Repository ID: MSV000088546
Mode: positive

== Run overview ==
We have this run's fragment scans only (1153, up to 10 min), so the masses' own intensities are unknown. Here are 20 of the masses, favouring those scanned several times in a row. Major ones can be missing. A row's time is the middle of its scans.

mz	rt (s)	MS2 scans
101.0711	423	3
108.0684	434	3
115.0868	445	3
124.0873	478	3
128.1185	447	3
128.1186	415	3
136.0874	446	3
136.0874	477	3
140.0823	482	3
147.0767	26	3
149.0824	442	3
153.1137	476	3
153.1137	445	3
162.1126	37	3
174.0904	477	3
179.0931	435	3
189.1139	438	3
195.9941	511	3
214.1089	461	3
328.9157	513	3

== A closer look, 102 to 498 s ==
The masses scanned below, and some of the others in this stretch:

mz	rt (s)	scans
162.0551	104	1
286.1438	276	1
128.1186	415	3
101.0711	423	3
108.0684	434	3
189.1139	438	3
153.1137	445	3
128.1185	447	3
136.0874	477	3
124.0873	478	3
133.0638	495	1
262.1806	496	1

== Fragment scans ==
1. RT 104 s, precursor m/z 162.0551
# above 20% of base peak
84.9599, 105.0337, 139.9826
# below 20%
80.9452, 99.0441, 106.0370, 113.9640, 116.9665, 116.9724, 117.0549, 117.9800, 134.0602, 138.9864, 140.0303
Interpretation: Composition C9H8NO2+; not identified further. Some main peaks are unassigned, so the spectrum may be mixed.

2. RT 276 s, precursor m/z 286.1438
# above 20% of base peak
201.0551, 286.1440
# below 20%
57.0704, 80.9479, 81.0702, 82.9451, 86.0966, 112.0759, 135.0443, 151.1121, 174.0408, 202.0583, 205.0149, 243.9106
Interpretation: Tentatively Piperine, O=C(C=CC=Cc1ccc2c(c1)OCO2)N1CCCCC1 (C17H19NO3, [M+H]+). Likely class: Benzodioxoles.
Structure candidates for C17H19NO3 [M+H]+, most likely first: Piperine, O=C(C=CC=Cc1ccc2c(c1)OCO2)N1CCCCC1, p=51% | CC1CCCN1C(=O)C=CC=Cc1ccc2c(c1)OCO2, p=3% | not listed, p=46%
Peak assignments: 57.0704 = C4H9+ | 81.0702 = C6H9+ | 86.0966 = C5H12N+ | 112.0759 = C6H10NO+ loss of C11H10O2 | 135.0443 = C8H7O2+ loss of C9H13NO | 151.1121 = C10H15O+ loss of C7H5NO2 | 201.0551 = C12H9O3+ loss of C5H11N | 286.1440 = C17H20NO3+ precursor

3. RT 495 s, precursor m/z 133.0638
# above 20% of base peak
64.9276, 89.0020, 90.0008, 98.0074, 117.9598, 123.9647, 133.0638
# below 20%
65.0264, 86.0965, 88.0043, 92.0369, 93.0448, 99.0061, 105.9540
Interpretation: By mass alone: 93.0448 C5H5N2+, 86.0965 C5H12N+. Commonly read as 86.0965 (leucine or isoleucine immonium), though other structures fit.

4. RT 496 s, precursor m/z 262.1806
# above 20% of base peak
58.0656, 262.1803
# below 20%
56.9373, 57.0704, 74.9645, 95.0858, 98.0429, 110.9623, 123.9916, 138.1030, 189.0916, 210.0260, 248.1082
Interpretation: Ion C16H24NO2+, likely [M+H]+ of C16H23NO2; structure open.
Peak assignments: 57.0704 = C4H9+ | 58.0656 = C3H8N+ | 95.0858 = C7H11+ loss of C9H13NO2 | 189.0916 = C12H13O2+ loss of C4H11N | 262.1803 = C16H24NO2+ precursor

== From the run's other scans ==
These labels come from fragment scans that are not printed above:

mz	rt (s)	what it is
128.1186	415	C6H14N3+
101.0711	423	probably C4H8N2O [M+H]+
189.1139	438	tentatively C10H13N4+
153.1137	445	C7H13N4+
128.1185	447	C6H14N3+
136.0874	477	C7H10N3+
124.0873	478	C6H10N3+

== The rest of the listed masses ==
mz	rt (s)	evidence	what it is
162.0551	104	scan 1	probably C9H8NO2+ (the spectrum may be mixed)
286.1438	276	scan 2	tentatively Piperine, C17H19NO3 [M+H]+
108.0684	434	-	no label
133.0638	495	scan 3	no label
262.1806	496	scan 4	probably C16H23NO2 [M+H]+